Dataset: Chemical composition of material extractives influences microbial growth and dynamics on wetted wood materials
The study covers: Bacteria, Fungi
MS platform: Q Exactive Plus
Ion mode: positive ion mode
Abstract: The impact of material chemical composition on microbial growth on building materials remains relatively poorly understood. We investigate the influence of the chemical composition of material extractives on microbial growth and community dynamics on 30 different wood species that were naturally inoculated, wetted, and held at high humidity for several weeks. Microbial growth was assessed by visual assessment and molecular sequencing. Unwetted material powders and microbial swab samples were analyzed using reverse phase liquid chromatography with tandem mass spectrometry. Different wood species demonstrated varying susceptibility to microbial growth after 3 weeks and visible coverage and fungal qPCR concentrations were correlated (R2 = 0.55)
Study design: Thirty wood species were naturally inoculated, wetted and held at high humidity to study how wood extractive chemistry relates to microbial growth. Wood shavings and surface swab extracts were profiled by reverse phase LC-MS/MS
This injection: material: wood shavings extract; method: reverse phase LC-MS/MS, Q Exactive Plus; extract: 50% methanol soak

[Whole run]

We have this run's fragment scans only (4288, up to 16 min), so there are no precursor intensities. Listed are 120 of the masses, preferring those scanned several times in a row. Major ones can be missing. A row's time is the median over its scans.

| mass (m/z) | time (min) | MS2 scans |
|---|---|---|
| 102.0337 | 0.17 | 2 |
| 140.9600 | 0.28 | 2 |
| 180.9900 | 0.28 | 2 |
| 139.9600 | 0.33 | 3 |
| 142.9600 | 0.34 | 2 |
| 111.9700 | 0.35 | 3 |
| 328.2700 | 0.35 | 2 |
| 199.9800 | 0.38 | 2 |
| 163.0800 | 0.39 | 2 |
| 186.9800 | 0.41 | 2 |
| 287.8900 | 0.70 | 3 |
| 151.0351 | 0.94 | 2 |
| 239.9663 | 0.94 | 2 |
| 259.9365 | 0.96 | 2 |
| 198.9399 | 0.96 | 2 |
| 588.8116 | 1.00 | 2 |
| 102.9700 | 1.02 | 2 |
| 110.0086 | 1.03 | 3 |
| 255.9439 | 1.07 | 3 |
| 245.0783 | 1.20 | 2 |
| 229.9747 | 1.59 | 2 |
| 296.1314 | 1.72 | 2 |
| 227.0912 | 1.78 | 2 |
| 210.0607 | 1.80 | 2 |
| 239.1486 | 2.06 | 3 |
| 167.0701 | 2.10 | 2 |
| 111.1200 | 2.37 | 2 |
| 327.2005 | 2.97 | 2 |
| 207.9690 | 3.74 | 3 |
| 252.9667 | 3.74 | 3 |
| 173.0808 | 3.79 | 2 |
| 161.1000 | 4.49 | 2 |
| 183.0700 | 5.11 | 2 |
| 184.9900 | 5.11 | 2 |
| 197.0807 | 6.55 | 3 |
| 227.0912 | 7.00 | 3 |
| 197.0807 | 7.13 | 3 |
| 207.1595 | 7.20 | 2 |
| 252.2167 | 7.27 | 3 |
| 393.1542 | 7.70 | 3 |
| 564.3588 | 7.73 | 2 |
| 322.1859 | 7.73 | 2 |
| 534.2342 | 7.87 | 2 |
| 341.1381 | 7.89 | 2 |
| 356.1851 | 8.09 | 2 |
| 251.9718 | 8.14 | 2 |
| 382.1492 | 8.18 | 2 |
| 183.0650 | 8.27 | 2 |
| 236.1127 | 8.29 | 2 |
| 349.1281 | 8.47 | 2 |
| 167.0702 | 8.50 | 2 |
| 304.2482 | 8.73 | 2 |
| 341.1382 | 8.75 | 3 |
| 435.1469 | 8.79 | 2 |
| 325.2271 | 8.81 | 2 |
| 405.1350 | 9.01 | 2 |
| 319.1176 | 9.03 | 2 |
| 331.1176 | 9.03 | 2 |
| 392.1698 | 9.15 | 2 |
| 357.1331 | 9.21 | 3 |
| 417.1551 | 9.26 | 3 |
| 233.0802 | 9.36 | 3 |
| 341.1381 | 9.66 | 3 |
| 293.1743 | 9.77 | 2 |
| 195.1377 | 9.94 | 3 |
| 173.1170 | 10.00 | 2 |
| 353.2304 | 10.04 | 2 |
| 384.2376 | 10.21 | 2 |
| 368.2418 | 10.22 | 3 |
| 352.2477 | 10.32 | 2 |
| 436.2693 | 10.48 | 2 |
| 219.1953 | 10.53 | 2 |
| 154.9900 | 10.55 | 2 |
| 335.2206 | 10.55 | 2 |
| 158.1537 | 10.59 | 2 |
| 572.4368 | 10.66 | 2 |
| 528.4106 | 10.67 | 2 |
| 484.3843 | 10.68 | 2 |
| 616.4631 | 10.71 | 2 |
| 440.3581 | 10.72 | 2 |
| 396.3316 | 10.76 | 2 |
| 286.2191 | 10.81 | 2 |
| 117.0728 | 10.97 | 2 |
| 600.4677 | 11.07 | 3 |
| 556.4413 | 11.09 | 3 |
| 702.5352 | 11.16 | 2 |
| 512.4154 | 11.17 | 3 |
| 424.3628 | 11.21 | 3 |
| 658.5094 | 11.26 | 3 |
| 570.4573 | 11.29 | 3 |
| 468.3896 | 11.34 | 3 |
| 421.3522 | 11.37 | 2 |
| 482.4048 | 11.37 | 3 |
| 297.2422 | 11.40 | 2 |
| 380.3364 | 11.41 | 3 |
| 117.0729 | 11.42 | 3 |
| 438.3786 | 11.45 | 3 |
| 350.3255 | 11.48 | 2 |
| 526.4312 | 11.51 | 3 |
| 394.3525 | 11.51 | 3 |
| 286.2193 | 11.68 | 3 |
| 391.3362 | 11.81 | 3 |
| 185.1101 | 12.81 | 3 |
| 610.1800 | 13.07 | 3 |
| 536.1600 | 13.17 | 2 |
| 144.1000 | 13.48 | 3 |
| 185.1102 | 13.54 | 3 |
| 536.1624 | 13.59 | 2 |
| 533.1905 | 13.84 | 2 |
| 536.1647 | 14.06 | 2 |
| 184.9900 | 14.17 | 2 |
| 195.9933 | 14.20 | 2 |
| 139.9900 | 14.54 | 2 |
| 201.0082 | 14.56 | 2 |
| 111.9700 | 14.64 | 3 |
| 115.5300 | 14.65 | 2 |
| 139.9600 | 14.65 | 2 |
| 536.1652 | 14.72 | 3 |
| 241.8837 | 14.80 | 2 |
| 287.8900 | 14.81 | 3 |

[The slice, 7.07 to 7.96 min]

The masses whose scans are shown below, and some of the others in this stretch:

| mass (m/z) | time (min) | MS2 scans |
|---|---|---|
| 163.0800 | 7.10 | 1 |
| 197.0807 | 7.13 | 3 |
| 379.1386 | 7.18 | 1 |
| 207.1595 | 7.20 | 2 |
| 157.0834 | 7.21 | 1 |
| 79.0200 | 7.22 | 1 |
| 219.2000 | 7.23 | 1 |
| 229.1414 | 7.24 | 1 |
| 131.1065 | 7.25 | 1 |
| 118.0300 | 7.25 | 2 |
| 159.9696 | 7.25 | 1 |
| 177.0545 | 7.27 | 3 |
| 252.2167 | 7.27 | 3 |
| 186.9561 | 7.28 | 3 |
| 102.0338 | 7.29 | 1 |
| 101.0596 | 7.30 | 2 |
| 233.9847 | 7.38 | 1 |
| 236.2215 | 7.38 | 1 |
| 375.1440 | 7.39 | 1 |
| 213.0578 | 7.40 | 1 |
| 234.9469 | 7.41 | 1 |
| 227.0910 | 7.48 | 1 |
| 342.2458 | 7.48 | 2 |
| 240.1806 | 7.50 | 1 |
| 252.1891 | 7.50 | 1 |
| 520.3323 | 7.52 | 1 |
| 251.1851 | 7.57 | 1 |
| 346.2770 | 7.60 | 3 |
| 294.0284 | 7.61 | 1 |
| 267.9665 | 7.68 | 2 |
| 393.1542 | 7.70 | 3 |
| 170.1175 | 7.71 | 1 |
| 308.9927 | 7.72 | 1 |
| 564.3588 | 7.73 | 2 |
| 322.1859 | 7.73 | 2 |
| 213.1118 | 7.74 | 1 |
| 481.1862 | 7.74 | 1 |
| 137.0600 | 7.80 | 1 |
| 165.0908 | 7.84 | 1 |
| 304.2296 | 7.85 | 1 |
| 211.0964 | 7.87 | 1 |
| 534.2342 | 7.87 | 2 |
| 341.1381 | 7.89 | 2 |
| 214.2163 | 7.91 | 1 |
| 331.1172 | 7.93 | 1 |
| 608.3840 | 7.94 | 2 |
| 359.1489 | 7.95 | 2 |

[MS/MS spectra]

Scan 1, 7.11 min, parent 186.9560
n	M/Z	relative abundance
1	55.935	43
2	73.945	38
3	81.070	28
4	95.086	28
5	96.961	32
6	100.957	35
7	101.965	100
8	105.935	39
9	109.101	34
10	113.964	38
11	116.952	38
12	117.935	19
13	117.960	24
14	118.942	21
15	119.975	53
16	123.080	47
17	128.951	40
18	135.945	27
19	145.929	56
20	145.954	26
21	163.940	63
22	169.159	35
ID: Likely inorganic or metal-containing ion. Estimated probability 0.80.

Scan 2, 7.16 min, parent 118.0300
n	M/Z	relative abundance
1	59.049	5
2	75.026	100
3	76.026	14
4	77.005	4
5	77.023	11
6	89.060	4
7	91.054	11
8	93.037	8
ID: Tentative composition C4H8NOS+. Estimated probability 0.84.
Peak assignments:
59.049: C3H7O+ (loss of CHNS)
75.026: C3H7S+ (loss of HNCO)
77.005: C2H5OS+ (loss of C2H3N)

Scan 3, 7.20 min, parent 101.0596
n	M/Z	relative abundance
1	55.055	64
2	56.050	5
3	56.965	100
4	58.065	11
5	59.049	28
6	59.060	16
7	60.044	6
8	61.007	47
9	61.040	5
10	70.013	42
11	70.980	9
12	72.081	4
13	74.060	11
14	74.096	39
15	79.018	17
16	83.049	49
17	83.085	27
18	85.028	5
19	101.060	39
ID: The ion is C5H9O2+. May be an in-source fragment. Much of the strong signal is not assigned to this ion.

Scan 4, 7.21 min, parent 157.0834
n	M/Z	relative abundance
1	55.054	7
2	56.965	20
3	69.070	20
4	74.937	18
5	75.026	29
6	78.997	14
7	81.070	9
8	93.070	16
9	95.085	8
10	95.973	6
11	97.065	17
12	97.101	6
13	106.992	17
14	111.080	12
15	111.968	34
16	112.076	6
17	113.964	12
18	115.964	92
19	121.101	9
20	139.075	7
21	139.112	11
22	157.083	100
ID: Tentative composition C6H14NaO3+. This ion alone may not settle the call. Much of the strong signal is not assigned to this ion.

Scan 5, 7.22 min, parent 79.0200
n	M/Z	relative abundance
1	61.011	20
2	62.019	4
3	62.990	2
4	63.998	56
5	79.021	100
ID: The ion is C2H7OS+. Estimated probability 0.91.
Ranked candidates for C2H6OS [M+H]+:
Dimethyl sulfoxide, C[S+](C)[O-], p=15%
2-Mercaptoethanol, OCCS, p=7%
methylsulfanyloxymethane, COSC, p=4%
C=S(C)O, p=4%
1-sulfanylethanol, CC(O)S, p=4%
not listed, p=66%
Peak assignments:
61.011: C2H5S+ (loss of H2O)
62.990: CH3OS+ (loss of CH4)
79.021: C2H7OS+ precursor

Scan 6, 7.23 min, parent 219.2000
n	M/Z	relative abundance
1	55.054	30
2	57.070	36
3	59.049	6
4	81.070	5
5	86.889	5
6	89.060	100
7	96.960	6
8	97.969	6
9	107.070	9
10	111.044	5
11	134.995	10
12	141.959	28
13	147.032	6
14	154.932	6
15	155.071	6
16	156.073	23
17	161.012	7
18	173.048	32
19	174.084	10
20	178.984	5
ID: No annotation.

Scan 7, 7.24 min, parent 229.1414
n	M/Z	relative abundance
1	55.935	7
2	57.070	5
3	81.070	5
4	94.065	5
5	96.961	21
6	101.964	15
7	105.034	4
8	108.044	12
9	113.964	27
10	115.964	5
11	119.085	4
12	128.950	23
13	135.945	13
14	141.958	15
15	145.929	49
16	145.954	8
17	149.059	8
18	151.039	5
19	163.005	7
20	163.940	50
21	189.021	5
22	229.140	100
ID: Likely inorganic or metal-containing ion. A better scan would help confirm this. Estimated probability 0.77.

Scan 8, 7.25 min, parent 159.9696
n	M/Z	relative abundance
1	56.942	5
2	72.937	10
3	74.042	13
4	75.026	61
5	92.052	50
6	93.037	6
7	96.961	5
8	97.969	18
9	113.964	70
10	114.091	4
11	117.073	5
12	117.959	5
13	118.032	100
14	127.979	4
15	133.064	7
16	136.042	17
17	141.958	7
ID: Likely inorganic or metal-containing ion. Estimated probability 0.80.

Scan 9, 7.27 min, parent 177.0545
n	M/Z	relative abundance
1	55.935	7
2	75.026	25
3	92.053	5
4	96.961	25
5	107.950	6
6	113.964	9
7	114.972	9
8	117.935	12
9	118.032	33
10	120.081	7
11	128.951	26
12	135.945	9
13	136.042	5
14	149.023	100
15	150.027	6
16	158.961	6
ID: Likely Monoethyl phthalate, CCOC(=O)c1ccccc1C(=O)O or a close isomer (C10H10O4, [M+H-H2O]+). Much of the strong signal is not assigned to this ion.

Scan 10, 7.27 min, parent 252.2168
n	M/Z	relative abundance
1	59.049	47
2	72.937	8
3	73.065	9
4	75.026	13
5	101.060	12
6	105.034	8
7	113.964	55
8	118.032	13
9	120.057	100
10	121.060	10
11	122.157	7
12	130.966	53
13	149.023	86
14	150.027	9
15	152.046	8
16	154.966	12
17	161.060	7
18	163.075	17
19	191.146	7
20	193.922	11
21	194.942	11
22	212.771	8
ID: Tentative composition C12H30NO4+. This spectrum alone may not be enough to confirm it. Much of the strong signal is not assigned to this ion.

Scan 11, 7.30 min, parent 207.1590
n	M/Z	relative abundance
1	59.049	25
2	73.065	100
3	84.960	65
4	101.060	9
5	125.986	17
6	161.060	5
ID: Likely formula C10H22O4 ([M+H]+, ion C10H23O4+). A better scan would help confirm this. Estimated probability 0.89.
Ranked candidates for C10H22O4 [M+H]+:
COCC(C)OCC(C)OCC(C)O, p=39%
2-[2-(2-methoxypropoxy)propoxy]propan-1-ol, COC(C)COC(C)COC(C)CO, p=9%
2-[1-(1-methoxypropan-2-yloxy)propan-2-yloxy]propan-1-ol, COCC(C)OCC(C)OC(C)CO, p=3%
1-[1-(2-methoxypropoxy)propan-2-yloxy]propan-2-ol, COC(C)COCC(C)OCC(C)O, p=3%
not listed, p=46%
Peak assignments:
59.049: C3H7O+ (loss of C7H16O3)
73.065: C4H9O+ (loss of C6H14O3)
101.060: C5H9O2+

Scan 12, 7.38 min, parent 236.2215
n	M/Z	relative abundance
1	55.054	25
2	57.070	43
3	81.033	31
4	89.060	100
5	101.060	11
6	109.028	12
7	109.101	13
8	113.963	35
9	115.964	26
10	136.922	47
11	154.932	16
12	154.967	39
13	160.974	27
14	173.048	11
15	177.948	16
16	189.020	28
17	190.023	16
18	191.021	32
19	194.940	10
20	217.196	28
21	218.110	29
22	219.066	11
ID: Tentative composition C12H30NO3+. This spectrum alone may not be enough to confirm it. Much of the strong signal is not assigned to this ion.

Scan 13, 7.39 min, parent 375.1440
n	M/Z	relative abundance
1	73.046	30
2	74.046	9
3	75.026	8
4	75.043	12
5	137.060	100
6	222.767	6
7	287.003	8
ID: Tentative composition C20H23O7+. Estimated probability 0.79.
Ranked candidates for C20H22O7 [M+H]+:
Hydroxymatairesinol, COc1cc(CC2C(=O)OCC2C(O)c2ccc(O)c(OC)c2)ccc1O, p=14%
Nortrachelogenin, COc1cc(CC2COC(=O)C2(O)Cc2ccc(O)c(OC)c2)ccc1O, p=8%
not listed, p=78%
Peak assignments:
75.043: C3H7O2+
137.060: C8H9O2+

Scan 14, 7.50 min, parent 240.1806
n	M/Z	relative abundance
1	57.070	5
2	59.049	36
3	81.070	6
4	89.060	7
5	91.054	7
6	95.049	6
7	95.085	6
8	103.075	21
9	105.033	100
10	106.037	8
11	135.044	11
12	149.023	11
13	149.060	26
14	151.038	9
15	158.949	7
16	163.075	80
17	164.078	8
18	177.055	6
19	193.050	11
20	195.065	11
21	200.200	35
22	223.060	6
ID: Tentative composition C10H26NO5+. This spectrum alone may not be enough to confirm it. Much of the strong signal is not assigned to this ion.

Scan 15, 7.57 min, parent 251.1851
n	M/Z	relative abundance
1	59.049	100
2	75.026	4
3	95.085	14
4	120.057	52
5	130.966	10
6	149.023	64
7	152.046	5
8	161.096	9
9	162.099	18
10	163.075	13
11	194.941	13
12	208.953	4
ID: Fragments with one fitting formula: 59.049 C3H7O+.

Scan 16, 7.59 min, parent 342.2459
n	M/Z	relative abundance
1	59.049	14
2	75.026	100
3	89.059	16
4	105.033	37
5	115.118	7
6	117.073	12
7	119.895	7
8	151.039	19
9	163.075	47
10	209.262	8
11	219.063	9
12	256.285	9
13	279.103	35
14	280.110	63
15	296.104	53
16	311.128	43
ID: Fragments with one fitting formula: 89.059 C4H9O2+, 59.049 C3H7O+. Often a marker: 89.059 (polyethylene glycol unit); isomers are possible.

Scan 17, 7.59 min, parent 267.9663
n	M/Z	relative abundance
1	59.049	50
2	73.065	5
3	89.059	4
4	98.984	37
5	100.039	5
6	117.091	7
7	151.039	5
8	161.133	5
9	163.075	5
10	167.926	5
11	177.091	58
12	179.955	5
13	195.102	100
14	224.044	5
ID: Fragments with one fitting formula: 59.049 C3H7O+.

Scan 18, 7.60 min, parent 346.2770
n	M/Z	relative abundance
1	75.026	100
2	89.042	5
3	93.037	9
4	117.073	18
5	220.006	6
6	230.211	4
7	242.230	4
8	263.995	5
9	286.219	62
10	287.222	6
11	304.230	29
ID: Formula candidates: C19H40NO2S+ 0.18. Precursor loses C3H6 to 304.230.

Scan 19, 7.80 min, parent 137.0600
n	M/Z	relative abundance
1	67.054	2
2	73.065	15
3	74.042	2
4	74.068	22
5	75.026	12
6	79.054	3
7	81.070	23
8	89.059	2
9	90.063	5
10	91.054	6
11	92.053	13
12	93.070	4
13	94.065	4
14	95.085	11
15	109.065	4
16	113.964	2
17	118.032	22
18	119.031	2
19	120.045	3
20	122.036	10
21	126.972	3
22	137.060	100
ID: The ion is C8H9O2+.

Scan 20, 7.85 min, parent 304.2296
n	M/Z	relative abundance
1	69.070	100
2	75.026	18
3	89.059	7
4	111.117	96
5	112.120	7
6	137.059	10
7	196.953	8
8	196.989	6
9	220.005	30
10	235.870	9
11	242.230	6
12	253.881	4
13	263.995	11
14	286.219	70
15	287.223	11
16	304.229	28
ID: Formula candidates: C16H34NO2S+ 0.30. Precursor loses H2O to 286.219. Fragments with one fitting formula: 111.117 C8H15+, 89.059 C4H9O2+, 69.070 C5H9+.

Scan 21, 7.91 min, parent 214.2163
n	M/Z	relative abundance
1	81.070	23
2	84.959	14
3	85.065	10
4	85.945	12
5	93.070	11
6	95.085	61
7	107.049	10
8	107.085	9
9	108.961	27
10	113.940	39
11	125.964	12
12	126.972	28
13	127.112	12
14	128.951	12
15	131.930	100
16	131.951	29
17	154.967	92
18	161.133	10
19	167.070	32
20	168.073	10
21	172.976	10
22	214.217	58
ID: Tentative composition C13H28NO+. This spectrum alone may not be enough to confirm it. Much of the strong signal is not assigned to this ion.

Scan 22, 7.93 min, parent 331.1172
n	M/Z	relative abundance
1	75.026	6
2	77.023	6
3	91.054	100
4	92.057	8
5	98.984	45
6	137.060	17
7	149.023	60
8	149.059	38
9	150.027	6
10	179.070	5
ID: Likely formula C18H18O6 ([M+H]+, ion C18H19O6+). Estimated probability 0.86.
Peak assignments:
77.023: C2H5O3+
91.054: C7H7+
137.060: C8H9O2+ (loss of C10H10O4)
149.023: C8H5O3+ (loss of C10H14O3)
149.059: C9H9O2+ (loss of C9H10O4)
179.070: C10H11O3+ (loss of C8H8O3)

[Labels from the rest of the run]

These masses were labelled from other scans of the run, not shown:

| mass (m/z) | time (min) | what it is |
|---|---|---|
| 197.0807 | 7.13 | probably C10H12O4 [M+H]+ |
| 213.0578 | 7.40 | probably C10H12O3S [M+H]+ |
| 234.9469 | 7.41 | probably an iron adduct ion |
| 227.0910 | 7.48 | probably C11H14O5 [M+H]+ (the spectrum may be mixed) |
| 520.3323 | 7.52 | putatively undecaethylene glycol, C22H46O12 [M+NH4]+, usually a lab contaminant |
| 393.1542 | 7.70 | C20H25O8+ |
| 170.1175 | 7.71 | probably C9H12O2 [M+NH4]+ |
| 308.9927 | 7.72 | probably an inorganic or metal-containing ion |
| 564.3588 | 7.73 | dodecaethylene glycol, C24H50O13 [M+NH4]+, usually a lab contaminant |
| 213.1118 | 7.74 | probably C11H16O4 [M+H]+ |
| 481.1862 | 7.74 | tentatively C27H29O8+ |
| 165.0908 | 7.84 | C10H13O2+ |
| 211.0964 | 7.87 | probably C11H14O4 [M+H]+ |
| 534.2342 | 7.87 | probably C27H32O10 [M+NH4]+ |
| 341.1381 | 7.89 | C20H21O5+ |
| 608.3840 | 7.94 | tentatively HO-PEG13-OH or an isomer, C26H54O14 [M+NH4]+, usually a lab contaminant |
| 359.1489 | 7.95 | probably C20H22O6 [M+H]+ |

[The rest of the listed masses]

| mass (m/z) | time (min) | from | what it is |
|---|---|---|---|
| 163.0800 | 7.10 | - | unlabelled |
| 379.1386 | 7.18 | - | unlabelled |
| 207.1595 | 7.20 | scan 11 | probably C10H22O4 [M+H]+ |
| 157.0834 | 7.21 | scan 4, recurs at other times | tentatively C6H14NaO3+ (the spectrum may be mixed) (perhaps background, or a peak's tail) |
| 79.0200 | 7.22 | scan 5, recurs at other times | C2H7OS+ (perhaps background, or a peak's tail) |
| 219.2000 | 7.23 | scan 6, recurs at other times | unlabelled (perhaps background, or a peak's tail) |
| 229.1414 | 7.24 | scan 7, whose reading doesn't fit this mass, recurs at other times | unlabelled (perhaps background, or a peak's tail) |
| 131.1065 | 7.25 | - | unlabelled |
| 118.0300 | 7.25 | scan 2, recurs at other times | tentatively C4H8NOS+ (perhaps background, or a peak's tail) |
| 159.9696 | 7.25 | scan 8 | probably an inorganic or metal-containing ion |
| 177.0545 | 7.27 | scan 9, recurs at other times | likely Monoethyl phthalate or an isomer, C10H10O4 [M+H-H2O]+ (the spectrum may be mixed), usually a lab contaminant (perhaps background, or a peak's tail) |
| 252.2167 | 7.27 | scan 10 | tentatively C12H30NO4+ (the spectrum may be mixed) |
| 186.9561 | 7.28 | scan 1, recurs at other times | probably an inorganic or metal-containing ion (perhaps background, or a peak's tail) |
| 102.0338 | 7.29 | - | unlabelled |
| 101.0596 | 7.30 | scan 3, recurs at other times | probably C5H9O2+ (the spectrum may be mixed) (perhaps background, or a peak's tail) |
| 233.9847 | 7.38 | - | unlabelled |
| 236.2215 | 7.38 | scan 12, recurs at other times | tentatively C12H30NO3+ (the spectrum may be mixed) (perhaps background, or a peak's tail) |
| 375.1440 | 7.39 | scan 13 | tentatively C20H23O7+ |
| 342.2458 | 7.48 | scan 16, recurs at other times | unlabelled (perhaps background, or a peak's tail) |
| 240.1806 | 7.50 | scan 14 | tentatively C10H26NO5+ (the spectrum may be mixed) |
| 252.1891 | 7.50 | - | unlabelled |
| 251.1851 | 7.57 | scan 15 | unlabelled |
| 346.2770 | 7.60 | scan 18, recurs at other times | unlabelled (perhaps background, or a peak's tail) |
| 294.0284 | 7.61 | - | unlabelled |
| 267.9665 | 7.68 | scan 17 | unlabelled |
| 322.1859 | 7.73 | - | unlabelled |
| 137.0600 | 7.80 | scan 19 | probably C8H9O2+ |
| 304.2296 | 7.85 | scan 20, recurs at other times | unlabelled (perhaps background, or a peak's tail) |
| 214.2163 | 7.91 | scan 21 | tentatively C13H28NO+ (the spectrum may be mixed) |
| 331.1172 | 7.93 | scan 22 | probably C18H18O6 [M+H]+ |